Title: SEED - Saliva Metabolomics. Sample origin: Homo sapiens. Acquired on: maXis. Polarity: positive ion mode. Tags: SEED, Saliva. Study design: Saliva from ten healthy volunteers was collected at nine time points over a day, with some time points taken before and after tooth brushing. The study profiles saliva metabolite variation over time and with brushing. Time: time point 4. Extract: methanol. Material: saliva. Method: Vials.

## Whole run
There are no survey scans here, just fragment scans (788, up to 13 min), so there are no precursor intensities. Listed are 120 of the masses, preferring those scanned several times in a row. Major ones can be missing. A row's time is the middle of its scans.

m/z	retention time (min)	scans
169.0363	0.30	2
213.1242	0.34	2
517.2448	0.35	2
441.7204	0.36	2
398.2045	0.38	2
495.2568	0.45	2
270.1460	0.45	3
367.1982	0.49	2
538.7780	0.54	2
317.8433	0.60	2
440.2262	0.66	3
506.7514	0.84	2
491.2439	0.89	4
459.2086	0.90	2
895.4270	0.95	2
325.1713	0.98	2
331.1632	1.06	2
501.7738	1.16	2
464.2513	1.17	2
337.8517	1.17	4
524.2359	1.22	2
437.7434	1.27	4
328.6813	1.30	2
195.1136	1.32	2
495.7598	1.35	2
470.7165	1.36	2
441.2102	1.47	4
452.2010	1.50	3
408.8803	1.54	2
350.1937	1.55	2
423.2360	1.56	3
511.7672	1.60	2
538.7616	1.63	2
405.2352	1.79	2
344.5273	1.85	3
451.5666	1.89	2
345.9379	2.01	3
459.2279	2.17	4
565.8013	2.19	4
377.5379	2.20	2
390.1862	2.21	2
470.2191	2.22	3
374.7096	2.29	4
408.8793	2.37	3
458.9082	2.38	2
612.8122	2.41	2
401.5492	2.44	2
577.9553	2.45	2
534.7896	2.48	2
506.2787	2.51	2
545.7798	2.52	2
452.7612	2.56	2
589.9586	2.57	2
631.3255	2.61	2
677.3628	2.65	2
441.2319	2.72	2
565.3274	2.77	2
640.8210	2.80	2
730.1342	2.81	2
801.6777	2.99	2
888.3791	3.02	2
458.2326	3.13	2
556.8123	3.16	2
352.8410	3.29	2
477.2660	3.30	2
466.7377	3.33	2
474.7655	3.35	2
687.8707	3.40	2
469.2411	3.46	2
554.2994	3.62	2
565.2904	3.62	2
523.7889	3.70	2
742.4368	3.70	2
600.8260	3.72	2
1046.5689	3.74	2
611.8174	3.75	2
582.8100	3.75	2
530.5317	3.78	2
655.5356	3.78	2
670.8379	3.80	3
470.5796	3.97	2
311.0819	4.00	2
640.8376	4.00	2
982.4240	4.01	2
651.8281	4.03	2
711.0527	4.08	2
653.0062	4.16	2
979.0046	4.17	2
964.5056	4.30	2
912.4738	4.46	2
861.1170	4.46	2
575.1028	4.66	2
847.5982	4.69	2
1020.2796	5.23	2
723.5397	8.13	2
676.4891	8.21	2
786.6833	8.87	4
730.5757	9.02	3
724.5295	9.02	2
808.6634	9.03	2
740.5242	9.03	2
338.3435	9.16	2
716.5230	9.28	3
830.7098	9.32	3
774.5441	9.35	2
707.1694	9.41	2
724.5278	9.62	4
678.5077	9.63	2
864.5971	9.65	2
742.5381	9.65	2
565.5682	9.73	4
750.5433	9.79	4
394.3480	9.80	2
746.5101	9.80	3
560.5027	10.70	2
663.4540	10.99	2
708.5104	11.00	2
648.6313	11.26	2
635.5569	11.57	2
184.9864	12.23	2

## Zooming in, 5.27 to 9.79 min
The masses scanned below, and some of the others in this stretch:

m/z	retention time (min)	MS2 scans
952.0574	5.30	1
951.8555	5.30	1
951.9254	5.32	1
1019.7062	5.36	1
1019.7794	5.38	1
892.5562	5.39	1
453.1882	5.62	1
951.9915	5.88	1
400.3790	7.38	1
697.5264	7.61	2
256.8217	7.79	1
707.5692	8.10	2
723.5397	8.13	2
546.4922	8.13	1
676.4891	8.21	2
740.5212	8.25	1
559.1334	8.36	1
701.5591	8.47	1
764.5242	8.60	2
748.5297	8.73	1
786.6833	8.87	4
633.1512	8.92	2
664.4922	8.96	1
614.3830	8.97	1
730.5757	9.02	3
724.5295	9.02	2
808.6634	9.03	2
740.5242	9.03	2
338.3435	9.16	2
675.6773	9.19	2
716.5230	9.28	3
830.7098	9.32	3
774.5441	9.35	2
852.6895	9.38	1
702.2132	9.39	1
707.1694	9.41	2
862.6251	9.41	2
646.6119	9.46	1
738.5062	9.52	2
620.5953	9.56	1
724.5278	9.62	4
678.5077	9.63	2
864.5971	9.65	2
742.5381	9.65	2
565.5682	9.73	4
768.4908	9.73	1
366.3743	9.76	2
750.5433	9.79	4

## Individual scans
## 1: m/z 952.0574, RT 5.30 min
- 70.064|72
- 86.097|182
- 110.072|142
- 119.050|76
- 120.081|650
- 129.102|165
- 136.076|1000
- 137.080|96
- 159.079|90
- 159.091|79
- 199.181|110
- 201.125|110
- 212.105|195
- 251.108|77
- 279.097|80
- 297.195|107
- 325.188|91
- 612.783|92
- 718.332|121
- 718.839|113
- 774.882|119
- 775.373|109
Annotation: Small ions: 120.081 C8H10N+, 86.097 C5H12N+, 70.064 C4H8N+. Possible markers: 120.081 (phenylalanine immonium), 86.097 (leucine or isoleucine immonium). No confident formula. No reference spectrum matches.

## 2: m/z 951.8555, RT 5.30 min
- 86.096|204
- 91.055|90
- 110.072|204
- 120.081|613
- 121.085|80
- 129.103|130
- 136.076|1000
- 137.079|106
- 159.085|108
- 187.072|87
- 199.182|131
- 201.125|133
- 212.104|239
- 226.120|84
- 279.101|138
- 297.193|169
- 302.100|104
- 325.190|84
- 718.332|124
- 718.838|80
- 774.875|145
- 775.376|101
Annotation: Small ions: 91.055 C7H7+, 86.096 C5H12N+. Possible markers: 86.096 (leucine or isoleucine immonium). No confident formula. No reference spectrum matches.

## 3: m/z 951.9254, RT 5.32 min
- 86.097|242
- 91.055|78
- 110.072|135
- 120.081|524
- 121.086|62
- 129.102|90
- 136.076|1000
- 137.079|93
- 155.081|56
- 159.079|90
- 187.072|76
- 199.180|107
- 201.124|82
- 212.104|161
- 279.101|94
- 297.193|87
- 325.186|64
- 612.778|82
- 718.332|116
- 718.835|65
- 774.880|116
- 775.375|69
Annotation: Small ions: 120.081 C8H10N+, 91.055 C7H7+, 86.097 C5H12N+. Possible markers: 120.081 (phenylalanine immonium), 86.097 (leucine or isoleucine immonium). No confident formula. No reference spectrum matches.

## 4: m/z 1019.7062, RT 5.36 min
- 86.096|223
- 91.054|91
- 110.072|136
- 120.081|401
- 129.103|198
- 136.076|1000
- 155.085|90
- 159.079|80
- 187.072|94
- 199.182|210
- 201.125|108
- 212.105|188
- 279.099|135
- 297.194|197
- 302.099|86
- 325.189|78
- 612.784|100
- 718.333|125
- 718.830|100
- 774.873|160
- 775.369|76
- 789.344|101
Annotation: Small ions: 120.081 C8H10N+, 86.096 C5H12N+. Possible markers: 120.081 (phenylalanine immonium), 86.096 (leucine or isoleucine immonium). No confident formula. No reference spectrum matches.

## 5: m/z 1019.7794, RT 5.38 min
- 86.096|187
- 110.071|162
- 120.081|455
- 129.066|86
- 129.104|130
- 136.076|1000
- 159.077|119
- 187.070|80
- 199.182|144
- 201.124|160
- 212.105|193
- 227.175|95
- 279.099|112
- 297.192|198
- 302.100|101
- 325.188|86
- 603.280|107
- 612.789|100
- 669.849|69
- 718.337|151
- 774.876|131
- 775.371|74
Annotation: Small ions: 129.104 C6H13N2O+, 86.096 C5H12N+. Possible markers: 86.096 (leucine or isoleucine immonium). No confident formula. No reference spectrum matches.

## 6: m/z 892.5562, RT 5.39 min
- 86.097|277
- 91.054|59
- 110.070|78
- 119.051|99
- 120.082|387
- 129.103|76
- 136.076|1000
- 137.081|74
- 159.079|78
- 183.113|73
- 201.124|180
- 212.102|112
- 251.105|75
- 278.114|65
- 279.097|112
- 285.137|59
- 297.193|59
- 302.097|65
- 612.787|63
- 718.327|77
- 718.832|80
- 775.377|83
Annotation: Small ions: 120.082 C8H10N+, 86.097 C5H12N+. Possible markers: 120.082 (phenylalanine immonium), 86.097 (leucine or isoleucine immonium). No confident formula. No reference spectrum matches.

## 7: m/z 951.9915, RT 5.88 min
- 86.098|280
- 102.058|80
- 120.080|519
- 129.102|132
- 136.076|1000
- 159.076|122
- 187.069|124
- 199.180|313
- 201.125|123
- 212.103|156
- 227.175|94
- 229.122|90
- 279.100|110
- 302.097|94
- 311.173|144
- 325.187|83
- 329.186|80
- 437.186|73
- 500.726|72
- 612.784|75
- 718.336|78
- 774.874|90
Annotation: Small ions: 86.098 C5H12N+. Possible markers: 86.098 (leucine or isoleucine immonium). No confident formula. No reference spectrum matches.

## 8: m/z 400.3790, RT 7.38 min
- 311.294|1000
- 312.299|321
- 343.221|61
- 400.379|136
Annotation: Ion formula C24H50NO3+; adduct and structure open.
Fragment ions:
- m/z 311.294 C20H39O2+ (loss of C4H11NO)
- m/z 400.379 C24H50NO3+ precursor
Candidates for C24H50NO3 [M]+, with the chance of each:
- 2-hydroxyethyl-dimethyl-(2-octadecanoyloxyethyl)azanium, CCCCCCCCCCCCCCCCCC(=O)OCC[N+](C)(C)CCO, p=46%
- none of these, p=54%

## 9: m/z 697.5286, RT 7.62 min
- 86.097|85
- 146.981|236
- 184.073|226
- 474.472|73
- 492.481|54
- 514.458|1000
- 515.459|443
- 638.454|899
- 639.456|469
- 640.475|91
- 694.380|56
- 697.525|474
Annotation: Likely formula C37H75N2O6P ([M+Na]+, ion C37H75N2NaO6P+).
Fragment ions:
- m/z 86.097 C5H12N+
- m/z 474.472 C32H60NO+
- m/z 638.454 C34H66NNaO6P+ (loss of C3H9N)
- m/z 640.475 C34H68NNaO6P+ (loss of C3H7N)
- m/z 697.525 C37H75N2NaO6P+ precursor

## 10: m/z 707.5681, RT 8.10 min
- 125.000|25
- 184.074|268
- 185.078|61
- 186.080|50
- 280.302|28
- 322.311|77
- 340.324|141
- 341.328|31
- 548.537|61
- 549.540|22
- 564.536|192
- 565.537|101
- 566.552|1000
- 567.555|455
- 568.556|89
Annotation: Ion formula C38H80N2O7P+; adduct and structure open.
Fragment ions:
- m/z 184.074 C5H15NO4P+
- m/z 322.311 C21H40NO+
- m/z 340.324 C21H42NO2+
- m/z 564.536 C36H70NO3+
- m/z 566.552 C36H72NO3+

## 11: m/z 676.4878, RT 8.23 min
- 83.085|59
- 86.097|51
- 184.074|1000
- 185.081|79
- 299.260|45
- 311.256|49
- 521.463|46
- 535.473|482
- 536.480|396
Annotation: Ion formula C36H71NO8P+; adduct and structure open.
Fragment ions:
- m/z 83.085 C6H11+
- m/z 86.097 C5H12N+
- m/z 184.074 C5H15NO4P+
- m/z 185.081 C9H13O4+
- m/z 299.260 C18H35O3+
- m/z 521.463 C33H61O4+
- m/z 535.473 C34H63O4+
- m/z 536.480 C30H67NO4P+

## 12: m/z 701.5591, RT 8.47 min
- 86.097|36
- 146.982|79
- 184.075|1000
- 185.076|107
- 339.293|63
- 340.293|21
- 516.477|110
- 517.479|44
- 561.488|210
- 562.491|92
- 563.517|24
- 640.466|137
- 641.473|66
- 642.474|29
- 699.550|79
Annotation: Lipid SM 34:2;O2 (C39H77N2O6P, [M+H]+); chains and positions are not fixed.
Fragment ions:
- m/z 516.477 C34H62NO2+

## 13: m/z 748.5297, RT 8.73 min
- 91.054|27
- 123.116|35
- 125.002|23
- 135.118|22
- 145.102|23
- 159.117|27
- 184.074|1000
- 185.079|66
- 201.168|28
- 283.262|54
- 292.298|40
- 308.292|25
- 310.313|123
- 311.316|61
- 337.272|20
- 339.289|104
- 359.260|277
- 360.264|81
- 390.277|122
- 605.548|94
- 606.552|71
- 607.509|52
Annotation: Ion formula C43H75NO7P+; adduct and structure open. Likely class: Glycerophospholipids.
Fragment ions:
- m/z 184.074 C5H15NO4P+
- m/z 283.262 C18H35O2+
- m/z 310.313 C20H40NO+
- m/z 339.289 C21H39O3+
- m/z 359.260 C23H35O3+
- m/z 607.509 C41H67O3+

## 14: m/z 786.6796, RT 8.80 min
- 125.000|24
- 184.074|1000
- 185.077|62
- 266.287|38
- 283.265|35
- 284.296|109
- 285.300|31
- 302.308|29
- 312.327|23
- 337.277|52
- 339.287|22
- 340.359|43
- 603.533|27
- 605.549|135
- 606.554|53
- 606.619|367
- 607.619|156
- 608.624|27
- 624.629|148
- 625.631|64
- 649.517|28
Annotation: [M+H]+ of C46H91NO8. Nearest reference: HexCer 40:0;O2; the fit is partial.
Fragment ions:
- m/z 266.287 C18H36N+
- m/z 284.296 C18H38NO+
- m/z 302.308 C18H40NO2+
- m/z 340.359 C22H46NO+
- m/z 606.619 C40H80NO2+
- m/z 624.629 C40H82NO3+

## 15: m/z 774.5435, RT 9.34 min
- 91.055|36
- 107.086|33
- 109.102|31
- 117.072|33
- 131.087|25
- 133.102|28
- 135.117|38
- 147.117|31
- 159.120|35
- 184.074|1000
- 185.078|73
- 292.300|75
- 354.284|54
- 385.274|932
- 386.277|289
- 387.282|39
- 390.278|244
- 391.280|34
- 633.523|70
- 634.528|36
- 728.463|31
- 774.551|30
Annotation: Ion formula C45H77NO7P+; adduct and structure open.
Fragment ions:
- m/z 184.074 C5H15NO4P+
- m/z 292.300 C20H38N+
- m/z 774.551 C45H77NO7P+ precursor

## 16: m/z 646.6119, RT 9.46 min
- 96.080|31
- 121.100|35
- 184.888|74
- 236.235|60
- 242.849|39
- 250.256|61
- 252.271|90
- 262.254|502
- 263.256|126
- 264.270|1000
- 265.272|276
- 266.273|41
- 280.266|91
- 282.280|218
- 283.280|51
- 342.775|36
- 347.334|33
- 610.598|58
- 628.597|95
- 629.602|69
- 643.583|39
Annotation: Fragments are those of a ceramide. Mass fits Cer 42:3;O2, C42H79NO3, as [M+H]+.
Fragment ions:
- m/z 250.256 C17H32N+
- m/z 252.271 C17H34N+
- m/z 262.254 C18H32N+
- m/z 264.270 C18H34N+
- m/z 280.266 C18H34NO+
- m/z 282.280 C18H36NO+
- m/z 610.598 C42H76NO+ (loss of 2 H2O)

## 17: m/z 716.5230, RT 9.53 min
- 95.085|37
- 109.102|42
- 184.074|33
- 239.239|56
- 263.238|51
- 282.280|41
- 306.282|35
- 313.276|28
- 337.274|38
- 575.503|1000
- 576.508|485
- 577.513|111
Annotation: [M+H]+ of PE 34:2, C39H74NO8P (rule-based lipid annotation).
Fragment ions:
- m/z 109.102 C8H13+
- m/z 239.239 C16H31O+
- m/z 263.238 C18H31O+
- m/z 282.280 C18H36NO+
- m/z 575.503 C37H67O4+

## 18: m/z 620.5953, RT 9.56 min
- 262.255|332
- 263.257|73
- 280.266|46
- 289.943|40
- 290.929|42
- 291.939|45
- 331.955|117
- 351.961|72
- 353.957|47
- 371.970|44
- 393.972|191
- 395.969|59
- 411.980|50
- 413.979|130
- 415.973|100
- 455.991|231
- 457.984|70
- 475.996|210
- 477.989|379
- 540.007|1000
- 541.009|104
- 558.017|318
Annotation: Reads as inorganic or metal-containing ion.

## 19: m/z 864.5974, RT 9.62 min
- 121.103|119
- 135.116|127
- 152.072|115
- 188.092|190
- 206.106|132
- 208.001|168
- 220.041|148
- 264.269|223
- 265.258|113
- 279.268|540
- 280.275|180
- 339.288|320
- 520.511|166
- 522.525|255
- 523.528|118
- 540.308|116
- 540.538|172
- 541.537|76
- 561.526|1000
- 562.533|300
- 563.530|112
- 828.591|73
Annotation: Likely formula C45H86NO12P ([M+H]+, ion C45H87NO12P+). Likely class: Glycerophospholipids.
Fragment ions:
- m/z 152.072 C8H10NO2+
- m/z 188.092 C8H14NO4+
- m/z 208.001 C5H7NO6P+
- m/z 264.269 C18H34N+
- m/z 279.268 C19H35O+
- m/z 339.288 C21H39O3+
- m/z 520.511 C34H66NO2+
- m/z 522.525 C34H68NO2+
- m/z 540.538 C34H70NO3+
- m/z 541.537 C38H69O+
- m/z 561.526 C37H69O3+
- m/z 562.533 C33H73NO3P+
Candidates for C45H86NO12P [M+H]+, with the chance of each:
- CCCCCCCCC=CCCCCCCCC(=O)OC(COC=CCCCCCCCCCCCCCC)COP(=O)(O)OCCNCC1(O)OCC(O)C(O)C1O (in silico), p=19%
- CCCCCCCCC=CCCCCCCCCC(=O)OC(COC=CCCCCCCCCCCCCC)COP(=O)(O)OCCNCC1(O)OCC(O)C(O)C1O (in silico), p=3%
- none of these, p=78%

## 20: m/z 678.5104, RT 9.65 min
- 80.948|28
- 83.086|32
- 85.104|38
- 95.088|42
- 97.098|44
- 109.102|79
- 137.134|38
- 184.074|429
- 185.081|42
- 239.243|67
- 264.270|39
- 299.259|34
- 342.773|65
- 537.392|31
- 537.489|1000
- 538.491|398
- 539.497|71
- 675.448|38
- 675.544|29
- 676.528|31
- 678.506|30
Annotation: Ion formula C36H73NO8P+; adduct and structure open.
Fragment ions:
- m/z 109.102 C8H13+
- m/z 184.074 C5H15NO4P+
- m/z 185.081 C9H13O4+
- m/z 537.489 C34H65O4+
- m/z 678.506 C36H73NO8P+ precursor

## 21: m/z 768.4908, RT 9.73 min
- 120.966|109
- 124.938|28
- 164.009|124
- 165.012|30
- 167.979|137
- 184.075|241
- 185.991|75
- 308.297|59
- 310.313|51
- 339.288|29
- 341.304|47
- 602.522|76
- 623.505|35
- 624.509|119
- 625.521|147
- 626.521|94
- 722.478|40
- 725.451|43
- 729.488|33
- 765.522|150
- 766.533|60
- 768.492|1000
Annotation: No confident formula. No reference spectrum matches.

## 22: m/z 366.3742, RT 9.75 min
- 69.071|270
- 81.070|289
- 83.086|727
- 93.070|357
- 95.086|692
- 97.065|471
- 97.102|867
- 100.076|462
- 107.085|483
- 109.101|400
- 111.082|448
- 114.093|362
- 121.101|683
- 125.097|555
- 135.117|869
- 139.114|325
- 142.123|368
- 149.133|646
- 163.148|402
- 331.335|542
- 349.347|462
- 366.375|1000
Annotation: A weak lead: FA 24:1 amide, C24H47NO, [M+H]+.
Fragment ions:
- m/z 69.071 C5H9+
- m/z 81.070 C6H9+
- m/z 83.086 C6H11+
- m/z 93.070 C7H9+
- m/z 95.086 C7H11+
- m/z 97.065 C6H9O+
- m/z 97.102 C7H13+
- m/z 100.076 C5H10NO+
- m/z 107.085 C8H11+
- m/z 109.101 C8H13+
- m/z 111.082 C7H11O+
- m/z 114.093 C6H12NO+
- m/z 121.101 C9H13+
- m/z 125.097 C8H13O+
- m/z 135.117 C10H15+
- m/z 139.114 C9H15O+
- m/z 142.123 C8H16NO+
- m/z 149.133 C11H17+
- m/z 163.148 C12H19+
- m/z 331.335 C24H43+ (loss of H2O + NH3)
- m/z 349.347 C24H45O+ (loss of NH3)
- m/z 366.375 C24H48NO+ precursor

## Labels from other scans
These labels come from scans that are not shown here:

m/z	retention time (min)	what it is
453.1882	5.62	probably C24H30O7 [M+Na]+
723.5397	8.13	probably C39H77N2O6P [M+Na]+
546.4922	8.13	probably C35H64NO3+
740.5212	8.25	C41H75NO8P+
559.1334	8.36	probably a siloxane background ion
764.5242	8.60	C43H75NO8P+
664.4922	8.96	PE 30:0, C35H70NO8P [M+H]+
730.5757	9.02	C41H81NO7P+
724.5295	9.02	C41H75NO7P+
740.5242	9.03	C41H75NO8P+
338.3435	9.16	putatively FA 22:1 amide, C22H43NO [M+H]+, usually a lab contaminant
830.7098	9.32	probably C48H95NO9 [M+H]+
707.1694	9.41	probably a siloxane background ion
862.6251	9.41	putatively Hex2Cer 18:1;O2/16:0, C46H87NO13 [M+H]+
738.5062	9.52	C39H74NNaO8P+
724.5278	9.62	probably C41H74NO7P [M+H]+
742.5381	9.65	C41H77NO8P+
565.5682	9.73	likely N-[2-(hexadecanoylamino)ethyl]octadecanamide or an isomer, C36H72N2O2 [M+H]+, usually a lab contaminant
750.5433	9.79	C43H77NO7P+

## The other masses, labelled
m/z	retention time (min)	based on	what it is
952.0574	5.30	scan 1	not assigned
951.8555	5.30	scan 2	not assigned
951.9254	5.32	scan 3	not assigned
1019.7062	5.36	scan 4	not assigned
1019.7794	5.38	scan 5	not assigned
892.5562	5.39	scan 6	not assigned
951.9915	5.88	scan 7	not assigned
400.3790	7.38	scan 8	C24H50NO3+
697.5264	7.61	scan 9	probably C37H75N2O6P [M+Na]+
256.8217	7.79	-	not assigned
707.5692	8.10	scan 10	C38H80N2O7P+
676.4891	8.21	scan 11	C36H71NO8P+
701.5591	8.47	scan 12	SM 34:2;O2, C39H77N2O6P [M+H]+
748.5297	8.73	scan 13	C43H75NO7P+
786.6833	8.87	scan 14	tentatively HexCer 40:0;O2 or an isomer, C46H91NO8 [M+H]+
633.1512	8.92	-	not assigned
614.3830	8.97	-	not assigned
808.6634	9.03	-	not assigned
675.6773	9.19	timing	probably [2M+H]+ of the molecule that gives 338.3435 (putatively FA 22:1 amide), usually a lab contaminant
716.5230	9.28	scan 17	PE 34:2, C39H74NO8P [M+H]+
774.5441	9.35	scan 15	C45H77NO7P+
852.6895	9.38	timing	probably [M+Na]+ of the molecule that gives 830.7098 (C48H95NO9)
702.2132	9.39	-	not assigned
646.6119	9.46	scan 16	Cer 42:3;O2, C42H79NO3 [M+H]+
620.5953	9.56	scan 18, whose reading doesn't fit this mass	not assigned
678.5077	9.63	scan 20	C36H73NO8P+
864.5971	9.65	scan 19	probably C45H86NO12P [M+H]+
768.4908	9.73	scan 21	not assigned
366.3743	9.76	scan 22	tentatively FA 24:1 amide, C24H47NO [M+H]+, usually a lab contaminant

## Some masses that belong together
- At 9.16 min, 2 masses probably come from one molecule, putatively FA 22:1 amide (C22H43NO), usually a lab contaminant: 338.3435 [M+H]+ and 675.6773 [2M+H]+.
- At 9.32 min, 2 masses probably come from one molecule, C48H95NO9: 830.7098 [M+H]+ and 852.6895 [M+Na]+.